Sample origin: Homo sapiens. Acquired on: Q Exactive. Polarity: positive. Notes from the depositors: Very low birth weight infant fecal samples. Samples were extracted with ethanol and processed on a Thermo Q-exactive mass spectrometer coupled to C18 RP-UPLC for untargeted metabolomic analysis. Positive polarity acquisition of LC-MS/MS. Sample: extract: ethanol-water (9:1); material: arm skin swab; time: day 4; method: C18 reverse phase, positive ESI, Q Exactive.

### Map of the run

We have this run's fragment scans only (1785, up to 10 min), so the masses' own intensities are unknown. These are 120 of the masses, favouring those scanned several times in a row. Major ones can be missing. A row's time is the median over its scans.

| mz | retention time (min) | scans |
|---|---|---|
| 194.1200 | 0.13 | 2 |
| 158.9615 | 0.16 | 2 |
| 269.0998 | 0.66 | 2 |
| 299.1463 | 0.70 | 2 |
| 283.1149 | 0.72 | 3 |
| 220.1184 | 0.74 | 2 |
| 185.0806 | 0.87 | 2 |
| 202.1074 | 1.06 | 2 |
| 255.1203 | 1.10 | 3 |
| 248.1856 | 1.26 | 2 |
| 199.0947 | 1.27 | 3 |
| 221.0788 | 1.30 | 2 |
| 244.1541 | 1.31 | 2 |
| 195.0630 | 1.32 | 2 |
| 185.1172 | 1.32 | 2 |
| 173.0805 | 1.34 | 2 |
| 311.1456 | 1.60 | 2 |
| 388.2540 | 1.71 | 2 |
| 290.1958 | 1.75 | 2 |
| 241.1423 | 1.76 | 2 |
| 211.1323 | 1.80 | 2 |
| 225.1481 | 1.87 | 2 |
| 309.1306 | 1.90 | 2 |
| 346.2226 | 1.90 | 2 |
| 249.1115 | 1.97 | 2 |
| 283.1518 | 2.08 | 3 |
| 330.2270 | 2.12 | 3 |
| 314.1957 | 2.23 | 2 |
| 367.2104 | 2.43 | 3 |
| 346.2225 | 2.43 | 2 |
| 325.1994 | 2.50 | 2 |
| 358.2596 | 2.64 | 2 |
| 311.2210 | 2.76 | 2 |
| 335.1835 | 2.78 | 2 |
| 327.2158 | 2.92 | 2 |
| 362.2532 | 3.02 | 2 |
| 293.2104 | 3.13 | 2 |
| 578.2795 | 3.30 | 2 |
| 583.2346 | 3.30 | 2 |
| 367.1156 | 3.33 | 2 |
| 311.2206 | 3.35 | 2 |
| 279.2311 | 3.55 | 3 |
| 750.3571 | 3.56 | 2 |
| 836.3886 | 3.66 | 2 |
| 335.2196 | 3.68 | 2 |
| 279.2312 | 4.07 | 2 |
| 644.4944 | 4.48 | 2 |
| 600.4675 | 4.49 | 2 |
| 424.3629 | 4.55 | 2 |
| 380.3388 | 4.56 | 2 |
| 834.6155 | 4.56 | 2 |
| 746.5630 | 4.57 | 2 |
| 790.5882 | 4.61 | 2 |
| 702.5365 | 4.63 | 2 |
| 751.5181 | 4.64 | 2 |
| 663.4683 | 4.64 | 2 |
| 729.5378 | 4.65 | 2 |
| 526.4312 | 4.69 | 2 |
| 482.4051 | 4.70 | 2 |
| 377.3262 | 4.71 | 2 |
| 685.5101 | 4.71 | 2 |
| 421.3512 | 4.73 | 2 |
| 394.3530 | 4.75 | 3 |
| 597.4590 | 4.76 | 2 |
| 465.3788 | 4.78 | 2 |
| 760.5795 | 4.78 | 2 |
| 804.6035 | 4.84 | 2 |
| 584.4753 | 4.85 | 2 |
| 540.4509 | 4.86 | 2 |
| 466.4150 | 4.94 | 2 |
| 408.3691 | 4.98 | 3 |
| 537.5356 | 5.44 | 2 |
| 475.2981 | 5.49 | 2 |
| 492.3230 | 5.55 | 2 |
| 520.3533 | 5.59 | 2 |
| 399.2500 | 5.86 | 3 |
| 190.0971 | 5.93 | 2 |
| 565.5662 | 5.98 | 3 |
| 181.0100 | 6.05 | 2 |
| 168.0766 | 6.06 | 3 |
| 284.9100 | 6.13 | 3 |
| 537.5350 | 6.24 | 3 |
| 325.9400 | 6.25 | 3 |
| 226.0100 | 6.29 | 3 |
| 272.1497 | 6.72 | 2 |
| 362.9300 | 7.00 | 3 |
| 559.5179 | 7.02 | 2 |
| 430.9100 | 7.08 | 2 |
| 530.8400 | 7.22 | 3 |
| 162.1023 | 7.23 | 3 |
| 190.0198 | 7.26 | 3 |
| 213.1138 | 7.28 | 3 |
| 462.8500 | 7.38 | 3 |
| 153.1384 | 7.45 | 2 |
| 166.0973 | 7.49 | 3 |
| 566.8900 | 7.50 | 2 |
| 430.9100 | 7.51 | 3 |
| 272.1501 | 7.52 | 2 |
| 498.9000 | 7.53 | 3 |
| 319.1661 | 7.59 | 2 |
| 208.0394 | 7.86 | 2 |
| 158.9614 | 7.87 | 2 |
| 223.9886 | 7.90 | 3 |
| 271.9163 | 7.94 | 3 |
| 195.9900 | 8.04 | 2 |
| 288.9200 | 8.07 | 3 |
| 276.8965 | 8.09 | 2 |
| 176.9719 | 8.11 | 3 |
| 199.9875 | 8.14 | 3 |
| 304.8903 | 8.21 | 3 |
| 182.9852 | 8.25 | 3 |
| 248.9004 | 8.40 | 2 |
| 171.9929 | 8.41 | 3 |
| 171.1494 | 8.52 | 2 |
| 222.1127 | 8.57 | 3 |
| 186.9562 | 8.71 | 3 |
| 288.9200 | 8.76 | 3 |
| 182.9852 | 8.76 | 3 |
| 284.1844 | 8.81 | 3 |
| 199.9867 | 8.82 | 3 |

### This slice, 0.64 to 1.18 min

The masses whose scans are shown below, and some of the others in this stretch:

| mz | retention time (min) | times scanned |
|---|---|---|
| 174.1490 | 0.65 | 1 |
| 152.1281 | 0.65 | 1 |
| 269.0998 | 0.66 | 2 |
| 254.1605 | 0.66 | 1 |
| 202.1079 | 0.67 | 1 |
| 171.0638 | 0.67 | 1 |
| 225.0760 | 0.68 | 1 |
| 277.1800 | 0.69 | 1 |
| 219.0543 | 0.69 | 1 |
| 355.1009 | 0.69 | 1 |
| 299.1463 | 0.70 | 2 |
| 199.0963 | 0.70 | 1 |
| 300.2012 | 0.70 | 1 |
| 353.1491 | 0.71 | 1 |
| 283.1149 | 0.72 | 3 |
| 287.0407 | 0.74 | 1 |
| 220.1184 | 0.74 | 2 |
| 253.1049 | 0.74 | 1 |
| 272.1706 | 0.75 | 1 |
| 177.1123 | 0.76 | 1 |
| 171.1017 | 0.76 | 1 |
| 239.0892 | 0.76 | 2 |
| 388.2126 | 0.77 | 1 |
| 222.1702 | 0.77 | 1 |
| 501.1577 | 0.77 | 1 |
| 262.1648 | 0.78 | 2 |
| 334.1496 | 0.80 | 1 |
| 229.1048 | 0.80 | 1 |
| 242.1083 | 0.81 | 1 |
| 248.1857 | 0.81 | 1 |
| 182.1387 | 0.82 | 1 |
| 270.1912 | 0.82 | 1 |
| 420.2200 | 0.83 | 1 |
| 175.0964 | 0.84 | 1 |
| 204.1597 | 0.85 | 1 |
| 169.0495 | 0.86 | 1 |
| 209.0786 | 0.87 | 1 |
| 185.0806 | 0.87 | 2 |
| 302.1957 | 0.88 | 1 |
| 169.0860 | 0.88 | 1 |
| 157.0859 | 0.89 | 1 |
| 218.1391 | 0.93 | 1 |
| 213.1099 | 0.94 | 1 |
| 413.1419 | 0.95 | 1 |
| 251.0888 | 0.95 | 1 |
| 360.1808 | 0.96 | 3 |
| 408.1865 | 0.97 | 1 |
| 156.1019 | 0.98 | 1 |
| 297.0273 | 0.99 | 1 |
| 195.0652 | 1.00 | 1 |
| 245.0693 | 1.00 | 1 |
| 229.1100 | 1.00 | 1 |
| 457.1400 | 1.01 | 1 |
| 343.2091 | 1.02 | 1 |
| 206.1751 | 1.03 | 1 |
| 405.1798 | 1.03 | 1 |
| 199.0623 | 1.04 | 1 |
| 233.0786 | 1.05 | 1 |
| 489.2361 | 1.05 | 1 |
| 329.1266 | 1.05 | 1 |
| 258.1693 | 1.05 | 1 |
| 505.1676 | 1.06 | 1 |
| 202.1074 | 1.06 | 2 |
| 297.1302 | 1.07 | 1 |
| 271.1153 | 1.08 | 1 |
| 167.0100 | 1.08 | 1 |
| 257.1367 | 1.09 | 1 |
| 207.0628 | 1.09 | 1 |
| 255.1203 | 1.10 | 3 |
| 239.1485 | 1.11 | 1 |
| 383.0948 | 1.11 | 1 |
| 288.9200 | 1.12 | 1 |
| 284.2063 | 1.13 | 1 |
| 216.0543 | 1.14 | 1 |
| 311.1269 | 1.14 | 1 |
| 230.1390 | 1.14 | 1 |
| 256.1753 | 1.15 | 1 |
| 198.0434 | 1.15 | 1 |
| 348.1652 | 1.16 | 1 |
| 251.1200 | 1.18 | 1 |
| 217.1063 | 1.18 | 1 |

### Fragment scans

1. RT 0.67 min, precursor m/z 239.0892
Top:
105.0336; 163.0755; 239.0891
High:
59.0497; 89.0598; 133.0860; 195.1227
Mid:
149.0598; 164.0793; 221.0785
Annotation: Best ion formula, uncertain: C10H16NaO5+. A better scan would help confirm this. Confidence 0.69.
Annotated peaks:
  59.0497: C3H7O+
  89.0598: C4H9O2+
  105.0336: C7H5O+
  133.0860: C6H13O3+
  149.0598: C9H9O2+
  163.0755: C10H11O2+
  221.0785: C10H14NaO4+ loss of H2O
  239.0891: precursor

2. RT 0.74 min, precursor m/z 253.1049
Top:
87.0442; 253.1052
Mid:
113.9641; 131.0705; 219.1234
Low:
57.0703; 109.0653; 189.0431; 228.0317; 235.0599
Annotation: Ion C11H18NaO5+, likely [M+Na]+ of C11H18O5; structure open. Confidence 0.78.
Annotated peaks:
  57.0703: C4H9+
  87.0442: C4H7O2+
  131.0705: C6H11O3+
  253.1052: precursor

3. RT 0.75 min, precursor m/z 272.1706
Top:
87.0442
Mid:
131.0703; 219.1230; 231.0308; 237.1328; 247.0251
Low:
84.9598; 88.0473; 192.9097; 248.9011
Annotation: Best ion formula, uncertain: C10H26NO7+. Another ion of the same compound would help confirm this. Confidence 0.86.
Annotated peaks:
  87.0442: C4H7O2+
  131.0703: C6H11O3+
  219.1230: C10H19O5+ loss of 2 H2O + NH3
  237.1328: C10H21O6+ loss of H2O + NH3

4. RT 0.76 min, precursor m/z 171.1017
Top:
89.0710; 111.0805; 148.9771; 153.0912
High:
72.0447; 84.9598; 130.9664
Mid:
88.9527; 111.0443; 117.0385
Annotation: Ion C9H15O3+, likely [M+H]+ of C9H14O3; structure open. Some main peaks are unassigned, so the spectrum may be mixed.

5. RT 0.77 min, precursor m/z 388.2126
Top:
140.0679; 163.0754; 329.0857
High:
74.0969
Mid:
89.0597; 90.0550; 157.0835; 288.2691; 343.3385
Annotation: Best ion formula, uncertain: C22H30NO5+. A better scan would help confirm this. Some main peaks are unassigned, so the spectrum may be mixed.

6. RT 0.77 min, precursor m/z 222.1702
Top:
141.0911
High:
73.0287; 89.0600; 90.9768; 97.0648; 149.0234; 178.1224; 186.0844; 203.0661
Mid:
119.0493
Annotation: Ion C10H24NO4+, likely [M+NH4]+ of C10H20O4; structure open. Confidence 0.77.
Annotated peaks:
  73.0287: C3H5O2+
  89.0600: C4H9O2+
  97.0648: C6H9O+
  141.0911: C8H13O2+

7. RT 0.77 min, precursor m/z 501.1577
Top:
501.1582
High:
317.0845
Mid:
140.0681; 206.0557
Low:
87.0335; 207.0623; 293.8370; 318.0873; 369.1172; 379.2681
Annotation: Tentatively COc1cc(OC)c(OC2OC(COC3OCC(O)(CO)C3O)C(O)C(O)C2O)c(OC)c1 or a related isomer (C20H30O13, [M+Na]+). Confidence 0.50. Likely class: Organooxygen compounds.
Annotated peaks:
  206.0557: C9H11NaO4+•
  207.0623: C9H12NaO4+
  317.0845: C11H18NaO9+
  501.1582: precursor

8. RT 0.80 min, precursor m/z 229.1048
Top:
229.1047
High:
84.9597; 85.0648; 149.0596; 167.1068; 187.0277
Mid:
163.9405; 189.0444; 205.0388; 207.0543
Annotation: Best ion formula, uncertain: C9H18NaO5+. A better scan would help confirm this.

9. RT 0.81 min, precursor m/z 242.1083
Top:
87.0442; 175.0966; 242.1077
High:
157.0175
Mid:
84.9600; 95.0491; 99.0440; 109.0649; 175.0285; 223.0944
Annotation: Formula: undetermined. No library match.

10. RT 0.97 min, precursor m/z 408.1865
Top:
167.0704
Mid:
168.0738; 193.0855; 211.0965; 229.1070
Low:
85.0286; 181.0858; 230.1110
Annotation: Tentatively COc1cc(CC(O)CO)cc(OC)c1OC1OC(CO)C(O)C(O)C1O or a related isomer (C17H26O10, [M+NH4]+). Confidence 0.53.
Annotated peaks:
  167.0704: C9H11O3+
  193.0855: C11H13O3+
  211.0965: C11H15O4+
  229.1070: C11H17O5+

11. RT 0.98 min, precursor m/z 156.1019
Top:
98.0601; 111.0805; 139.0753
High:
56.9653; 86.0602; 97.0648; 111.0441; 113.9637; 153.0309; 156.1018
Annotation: Ion C8H14NO2+, likely [M+H]+ of C8H13NO2; structure open. Confidence 0.83.
Annotated peaks:
  86.0602: C4H8NO+ loss of C4H6O
  97.0648: C6H9O+ loss of C2H5NO
  98.0601: C5H8NO+ loss of C3H6O
  111.0441: C6H7O2+ loss of C2H7N
  111.0805: C7H11O+ loss of CH3NO
  139.0753: C8H11O2+ loss of NH3
  156.1018: precursor

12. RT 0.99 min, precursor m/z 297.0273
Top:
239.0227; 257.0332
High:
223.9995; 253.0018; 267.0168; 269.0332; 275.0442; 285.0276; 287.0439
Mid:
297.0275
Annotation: Neutral losses: CO to 269.0332, CH2O to 267.0168. Ranked ion formulas (unconfirmed): C12H10ClN2O5+, score 0.16; C11H10N2O6P+, score 0.13. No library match.

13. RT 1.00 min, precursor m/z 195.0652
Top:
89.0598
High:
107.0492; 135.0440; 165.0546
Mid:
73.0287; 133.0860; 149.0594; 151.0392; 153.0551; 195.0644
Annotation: Best ion formula, uncertain: C10H11O4+. Confidence 0.78.
Annotated peaks:
  73.0287: C3H5O2+
  107.0492: C7H7O+ loss of C3H4O3
  135.0440: C8H7O2+ loss of C2H4O2
  149.0594: C9H9O2+ loss of CH2O2
  151.0392: C8H7O3+ loss of C2H4O
  153.0551: C8H9O3+ loss of C2H2O
  165.0546: C9H9O3+ loss of CH2O
  195.0644: precursor

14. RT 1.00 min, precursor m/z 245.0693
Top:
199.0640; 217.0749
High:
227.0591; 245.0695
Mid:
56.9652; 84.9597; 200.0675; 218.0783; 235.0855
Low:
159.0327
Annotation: Likely metal adduct ion. Confidence 0.85.

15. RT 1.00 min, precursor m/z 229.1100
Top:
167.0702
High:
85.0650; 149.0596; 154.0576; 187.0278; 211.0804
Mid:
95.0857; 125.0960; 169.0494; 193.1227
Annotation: Low-mass fragments fit 95.0857 C7H11+. Formula: undetermined. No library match.

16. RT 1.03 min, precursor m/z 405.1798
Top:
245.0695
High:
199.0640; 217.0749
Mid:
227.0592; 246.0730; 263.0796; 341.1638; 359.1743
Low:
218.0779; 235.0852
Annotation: Neutral losses: CH2O2 to 359.1743. Ranked ion formulas (unconfirmed): C16H29N4O6S+, score 0.16. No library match.

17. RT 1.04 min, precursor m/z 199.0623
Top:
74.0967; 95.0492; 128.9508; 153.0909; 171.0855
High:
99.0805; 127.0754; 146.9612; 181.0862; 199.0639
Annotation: Formula: undetermined. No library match.

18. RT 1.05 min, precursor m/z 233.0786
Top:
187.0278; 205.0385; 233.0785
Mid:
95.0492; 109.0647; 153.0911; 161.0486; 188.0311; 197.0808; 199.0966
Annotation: Best ion formula, uncertain: C11H14NaO4+. A better scan would help confirm this. Some main peaks are unassigned, so the spectrum may be mixed.

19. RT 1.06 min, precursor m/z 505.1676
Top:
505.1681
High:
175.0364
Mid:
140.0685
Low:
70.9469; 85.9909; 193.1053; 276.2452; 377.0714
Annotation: The ion is C23H30NaO11+. A better scan would help confirm this.

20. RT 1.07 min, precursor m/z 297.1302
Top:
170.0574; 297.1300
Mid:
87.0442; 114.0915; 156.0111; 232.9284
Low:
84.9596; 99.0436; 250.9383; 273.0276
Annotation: Best ion formula, uncertain: C13H22NaO6+. Another ion of the same compound would help confirm this. Confidence 0.57.
Annotated peaks:
  87.0442: C4H7O2+
  170.0574: C8H10O4+•
  297.1300: precursor

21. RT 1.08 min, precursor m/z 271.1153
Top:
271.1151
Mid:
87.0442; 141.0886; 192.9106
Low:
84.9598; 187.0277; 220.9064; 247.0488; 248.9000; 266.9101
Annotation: Best ion formula, uncertain: C11H20NaO6+. Another ion of the same compound would help confirm this.

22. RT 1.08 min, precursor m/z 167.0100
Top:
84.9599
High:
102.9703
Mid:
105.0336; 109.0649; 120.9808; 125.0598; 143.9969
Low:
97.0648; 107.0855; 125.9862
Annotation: Reads as calcium adduct ion (CaC3H8N2O2Na+). Confidence 0.86.

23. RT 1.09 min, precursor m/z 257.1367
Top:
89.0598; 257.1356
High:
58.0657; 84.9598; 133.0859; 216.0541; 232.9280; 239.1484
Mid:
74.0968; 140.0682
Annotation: Low-mass fragments fit 89.0598 C4H9O2+, 74.0968 C4H12N+, 58.0657 C3H8N+. Formula: undetermined. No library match.

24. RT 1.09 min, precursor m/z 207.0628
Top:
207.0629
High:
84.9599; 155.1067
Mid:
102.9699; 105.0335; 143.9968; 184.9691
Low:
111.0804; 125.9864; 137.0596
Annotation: The ion is C9H12NaO4+. Another ion of the same compound would help confirm this.

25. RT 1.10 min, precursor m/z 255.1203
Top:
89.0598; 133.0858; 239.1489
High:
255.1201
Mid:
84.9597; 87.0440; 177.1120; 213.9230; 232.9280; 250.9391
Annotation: Ion C11H20NaO5+, likely [M+Na]+ of C11H20O5; structure open. A better scan would help confirm this. Confidence 0.74.
Annotated peaks:
  87.0440: C4H7O2+
  89.0598: C4H9O2+
  133.0858: C6H13O3+
  177.1120: C8H17O4+ loss of C3H3NaO
  255.1201: precursor

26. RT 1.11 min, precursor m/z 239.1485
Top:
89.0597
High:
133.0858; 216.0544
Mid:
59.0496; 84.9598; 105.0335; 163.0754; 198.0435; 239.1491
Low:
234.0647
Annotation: Likely pentaethylene glycol, OCCOCCOCCOCCOCCO or a close isomer (C10H22O6, [M+H]+). Confidence 0.71. Likely class: Organooxygen compounds.
Chance of each structure for C10H22O6 [M+H]+:
  44% pentaethylene glycol, OCCOCCOCCOCCOCCO
  56% not listed
Annotated peaks:
  59.0496: C3H7O+
  89.0597: C4H9O2+
  105.0335: C7H5O+
  133.0858: C6H13O3+
  239.1491: precursor

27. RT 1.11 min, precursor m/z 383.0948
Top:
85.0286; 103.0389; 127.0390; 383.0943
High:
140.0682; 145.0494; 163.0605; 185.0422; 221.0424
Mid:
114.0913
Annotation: Ion C15H20NaO10+, likely [M+Na]+ of C15H20O10; structure open. Confidence 0.73.
Annotated peaks:
  85.0286: C4H5O2+
  103.0389: C4H7O3+
  127.0390: C6H7O3+
  145.0494: C6H9O4+
  163.0605: C6H11O5+
  185.0422: C6H10NaO5+
  221.0424: C9H10NaO5+
  383.0943: precursor

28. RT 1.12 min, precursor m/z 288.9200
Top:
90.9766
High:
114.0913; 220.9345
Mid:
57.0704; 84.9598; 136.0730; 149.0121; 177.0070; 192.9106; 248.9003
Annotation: Likely inorganic or metal-containing ion. A better scan would help confirm this. Confidence 0.76.

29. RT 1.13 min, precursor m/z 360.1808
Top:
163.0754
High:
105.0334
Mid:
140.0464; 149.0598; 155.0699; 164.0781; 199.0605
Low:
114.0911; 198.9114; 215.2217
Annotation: Best ion formula, uncertain: C20H26NO5+. Confidence 0.81.
Chance of each structure for C20H22O5 [M+NH4]+:
  31% Di(propylene glycol) dibenzoate, CC(COCC(C)OC(=O)c1ccccc1)OC(=O)c1ccccc1
  10% 2-(2-benzoyloxypropoxy)propyl benzoate, CC(COC(=O)c1ccccc1)OCC(C)OC(=O)c1ccccc1
  9% 3-(3-benzoyloxypropoxy)propyl benzoate, O=C(OCCCOCCCOC(=O)c1ccccc1)c1ccccc1
  4% 2-(1-benzoyloxypropan-2-yloxy)propyl benzoate, CC(COC(=O)c1ccccc1)OC(C)COC(=O)c1ccccc1
  46% not listed
Annotated peaks:
  105.0334: C7H5O+
  140.0464: C7H8O3+•
  149.0598: C9H9O2+
  155.0699: C8H11O3+
  163.0754: C10H11O2+
  199.0605: C9H11O5+

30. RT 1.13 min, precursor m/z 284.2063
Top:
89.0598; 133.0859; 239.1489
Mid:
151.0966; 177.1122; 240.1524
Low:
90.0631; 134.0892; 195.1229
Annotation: [M+NH4]+ of C12H26O6; best candidate, uncertain: 3,6,9,12,15-Pentaoxaheptadecan-1-ol, CCOCCOCCOCCOCCOCCO. Confidence 0.55. Likely class: Organooxygen compounds.
Chance of each structure for C12H26O6 [M+NH4]+:
  55% 3,6,9,12,15-Pentaoxaheptadecan-1-ol, CCOCCOCCOCCOCCOCCO
  45% not listed
Annotated peaks:
  89.0598: C4H9O2+
  133.0859: C6H13O3+
  151.0966: C6H15O4+
  239.1489: C10H23O6+ loss of C2H7N

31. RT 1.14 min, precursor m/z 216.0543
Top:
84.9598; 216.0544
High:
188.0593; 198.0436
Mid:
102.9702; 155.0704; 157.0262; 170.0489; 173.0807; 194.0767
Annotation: Reads as calcium adduct ion (CaC8H13N2ONa+). Confidence 0.56.

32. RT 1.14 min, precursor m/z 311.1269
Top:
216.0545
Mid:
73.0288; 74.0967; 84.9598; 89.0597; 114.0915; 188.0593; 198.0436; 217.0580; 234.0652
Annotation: Low-mass fragments fit 89.0597 C4H9O2+, 74.0967 C4H12N+, 73.0288 C3H5O2+. Formula: undetermined. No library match.

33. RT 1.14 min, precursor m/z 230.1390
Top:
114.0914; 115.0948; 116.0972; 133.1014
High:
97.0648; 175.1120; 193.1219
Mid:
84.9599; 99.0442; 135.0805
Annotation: Best ion formula, uncertain: C11H20NO4+.

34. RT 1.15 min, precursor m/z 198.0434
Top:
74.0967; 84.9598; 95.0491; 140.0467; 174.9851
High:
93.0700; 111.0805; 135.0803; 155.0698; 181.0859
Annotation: Low-mass fragments fit 93.0700 C7H9+, 74.0967 C4H12N+. Formula: undetermined. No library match.

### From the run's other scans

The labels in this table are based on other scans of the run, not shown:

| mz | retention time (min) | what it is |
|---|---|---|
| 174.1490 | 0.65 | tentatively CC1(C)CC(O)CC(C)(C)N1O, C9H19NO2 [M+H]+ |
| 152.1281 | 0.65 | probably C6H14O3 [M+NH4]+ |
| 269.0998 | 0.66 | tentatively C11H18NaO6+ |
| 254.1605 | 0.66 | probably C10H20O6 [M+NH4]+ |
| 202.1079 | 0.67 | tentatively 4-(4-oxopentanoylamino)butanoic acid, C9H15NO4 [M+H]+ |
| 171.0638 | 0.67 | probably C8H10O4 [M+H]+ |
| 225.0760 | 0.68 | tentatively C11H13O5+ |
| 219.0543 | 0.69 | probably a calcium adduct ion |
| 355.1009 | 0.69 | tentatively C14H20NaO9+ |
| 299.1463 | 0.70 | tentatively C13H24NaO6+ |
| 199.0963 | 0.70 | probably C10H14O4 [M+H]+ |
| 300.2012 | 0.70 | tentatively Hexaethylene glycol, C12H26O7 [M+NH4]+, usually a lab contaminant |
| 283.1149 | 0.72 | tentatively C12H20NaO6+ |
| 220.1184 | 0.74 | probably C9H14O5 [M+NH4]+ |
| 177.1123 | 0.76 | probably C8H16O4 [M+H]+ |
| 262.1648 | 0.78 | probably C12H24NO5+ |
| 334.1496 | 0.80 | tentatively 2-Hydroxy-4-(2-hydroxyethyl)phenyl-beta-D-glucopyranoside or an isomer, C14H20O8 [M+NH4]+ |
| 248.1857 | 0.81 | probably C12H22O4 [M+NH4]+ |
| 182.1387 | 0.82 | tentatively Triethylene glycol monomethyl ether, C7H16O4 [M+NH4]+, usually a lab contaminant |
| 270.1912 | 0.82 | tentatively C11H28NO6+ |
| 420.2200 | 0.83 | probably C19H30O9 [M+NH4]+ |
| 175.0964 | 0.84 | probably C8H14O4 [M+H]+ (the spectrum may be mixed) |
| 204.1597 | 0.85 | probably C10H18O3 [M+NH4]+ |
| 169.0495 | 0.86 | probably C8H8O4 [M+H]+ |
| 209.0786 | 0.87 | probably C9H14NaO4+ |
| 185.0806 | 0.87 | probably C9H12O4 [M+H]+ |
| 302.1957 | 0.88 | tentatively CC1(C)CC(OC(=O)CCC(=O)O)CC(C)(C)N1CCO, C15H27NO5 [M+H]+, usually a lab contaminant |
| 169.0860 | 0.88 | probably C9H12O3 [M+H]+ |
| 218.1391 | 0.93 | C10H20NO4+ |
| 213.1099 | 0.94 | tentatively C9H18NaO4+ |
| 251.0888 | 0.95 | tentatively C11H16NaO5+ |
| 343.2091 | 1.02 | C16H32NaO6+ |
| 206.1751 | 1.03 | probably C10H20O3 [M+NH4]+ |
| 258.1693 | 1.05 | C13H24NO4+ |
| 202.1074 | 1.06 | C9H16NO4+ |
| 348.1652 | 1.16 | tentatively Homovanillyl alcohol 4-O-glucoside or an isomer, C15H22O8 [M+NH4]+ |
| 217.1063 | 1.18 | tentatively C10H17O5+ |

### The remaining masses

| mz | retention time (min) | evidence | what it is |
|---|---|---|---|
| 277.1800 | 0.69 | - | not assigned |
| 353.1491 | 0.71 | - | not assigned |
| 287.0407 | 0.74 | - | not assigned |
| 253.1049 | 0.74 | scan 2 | probably C11H18O5 [M+Na]+ |
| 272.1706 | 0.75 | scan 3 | tentatively C10H26NO7+ |
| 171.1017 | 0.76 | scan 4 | probably C9H14O3 [M+H]+ (the spectrum may be mixed) |
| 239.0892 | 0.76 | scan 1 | tentatively C10H16NaO5+ |
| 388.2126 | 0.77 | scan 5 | tentatively C22H30NO5+ (the spectrum may be mixed) |
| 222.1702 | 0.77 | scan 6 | probably C10H20O4 [M+NH4]+ |
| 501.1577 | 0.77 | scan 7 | tentatively COc1cc(OC)c(OC2OC(COC3OCC(O)(CO)C3O)C(O)C(O)C2O)c(OC)c1 or an isomer, C20H30O13 [M+Na]+ |
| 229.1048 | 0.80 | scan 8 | tentatively C9H18NaO5+ |
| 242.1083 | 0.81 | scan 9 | not assigned |
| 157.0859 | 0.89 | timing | probably [M+H-H2O]+ of the molecule that gives 175.0964 (C8H14O4) |
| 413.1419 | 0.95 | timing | probably [M+Na]+ of the molecule that gives 408.1865 (tentatively COc1cc(CC(O)CO)cc(OC)c1OC1OC(CO)C(O)C(O)C1O or an isomer) |
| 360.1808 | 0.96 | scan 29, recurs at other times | tentatively C20H26NO5+ (perhaps background, or a peak's tail) |
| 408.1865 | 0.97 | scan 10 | tentatively COc1cc(CC(O)CO)cc(OC)c1OC1OC(CO)C(O)C(O)C1O or an isomer, C17H26O10 [M+NH4]+ |
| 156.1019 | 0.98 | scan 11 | probably C8H13NO2 [M+H]+ |
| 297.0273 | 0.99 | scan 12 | not assigned |
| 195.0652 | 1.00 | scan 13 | tentatively C10H11O4+ |
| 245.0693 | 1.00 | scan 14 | probably a metal adduct ion |
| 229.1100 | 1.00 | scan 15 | not assigned |
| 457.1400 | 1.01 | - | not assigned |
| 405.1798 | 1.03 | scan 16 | not assigned |
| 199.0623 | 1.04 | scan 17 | not assigned |
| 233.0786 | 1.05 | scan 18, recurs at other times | tentatively C11H14NaO4+ (the spectrum may be mixed) (perhaps background, or a peak's tail) |
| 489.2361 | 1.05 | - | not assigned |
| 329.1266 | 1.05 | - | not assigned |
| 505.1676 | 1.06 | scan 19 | probably C23H30NaO11+ |
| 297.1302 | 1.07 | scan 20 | tentatively C13H22NaO6+ |
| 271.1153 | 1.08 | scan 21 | tentatively C11H20NaO6+ |
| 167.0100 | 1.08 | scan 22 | probably a calcium adduct ion |
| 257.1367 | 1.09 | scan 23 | not assigned |
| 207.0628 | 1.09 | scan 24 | probably C9H12NaO4+ |
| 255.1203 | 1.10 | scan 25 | probably C11H20O5 [M+Na]+ |
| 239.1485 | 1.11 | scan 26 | likely pentaethylene glycol or an isomer, C10H22O6 [M+H]+, usually a lab contaminant |
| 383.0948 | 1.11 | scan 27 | probably C15H20O10 [M+Na]+ |
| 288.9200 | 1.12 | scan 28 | probably an inorganic or metal-containing ion |
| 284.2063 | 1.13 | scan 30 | tentatively 3,6,9,12,15-Pentaoxaheptadecan-1-ol, C12H26O6 [M+NH4]+, usually a lab contaminant |
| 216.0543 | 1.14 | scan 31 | probably a calcium adduct ion |
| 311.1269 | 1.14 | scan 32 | not assigned |
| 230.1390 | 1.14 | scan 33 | tentatively C11H20NO4+ |
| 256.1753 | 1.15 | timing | probably [M+NH4]+ of the molecule that gives 239.1485 (likely pentaethylene glycol or an isomer), usually a lab contaminant |
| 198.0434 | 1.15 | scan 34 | not assigned |
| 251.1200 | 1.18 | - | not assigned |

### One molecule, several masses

- At 0.84 min, 2 masses probably come from one molecule, C8H14O4: 175.0964 [M+H]+ and 157.0859 [M+H-H2O]+.
- At 0.97 min, 2 masses probably come from one molecule, tentatively COc1cc(CC(O)CO)cc(OC)c1OC1OC(CO)C(O)C(O)C1O or an isomer (C17H26O10): 408.1865 [M+NH4]+ and 413.1419 [M+Na]+.
- At 1.11 min, 2 masses probably come from one molecule, likely pentaethylene glycol or an isomer (C10H22O6), usually a lab contaminant: 239.1485 [M+H]+ and 256.1753 [M+NH4]+.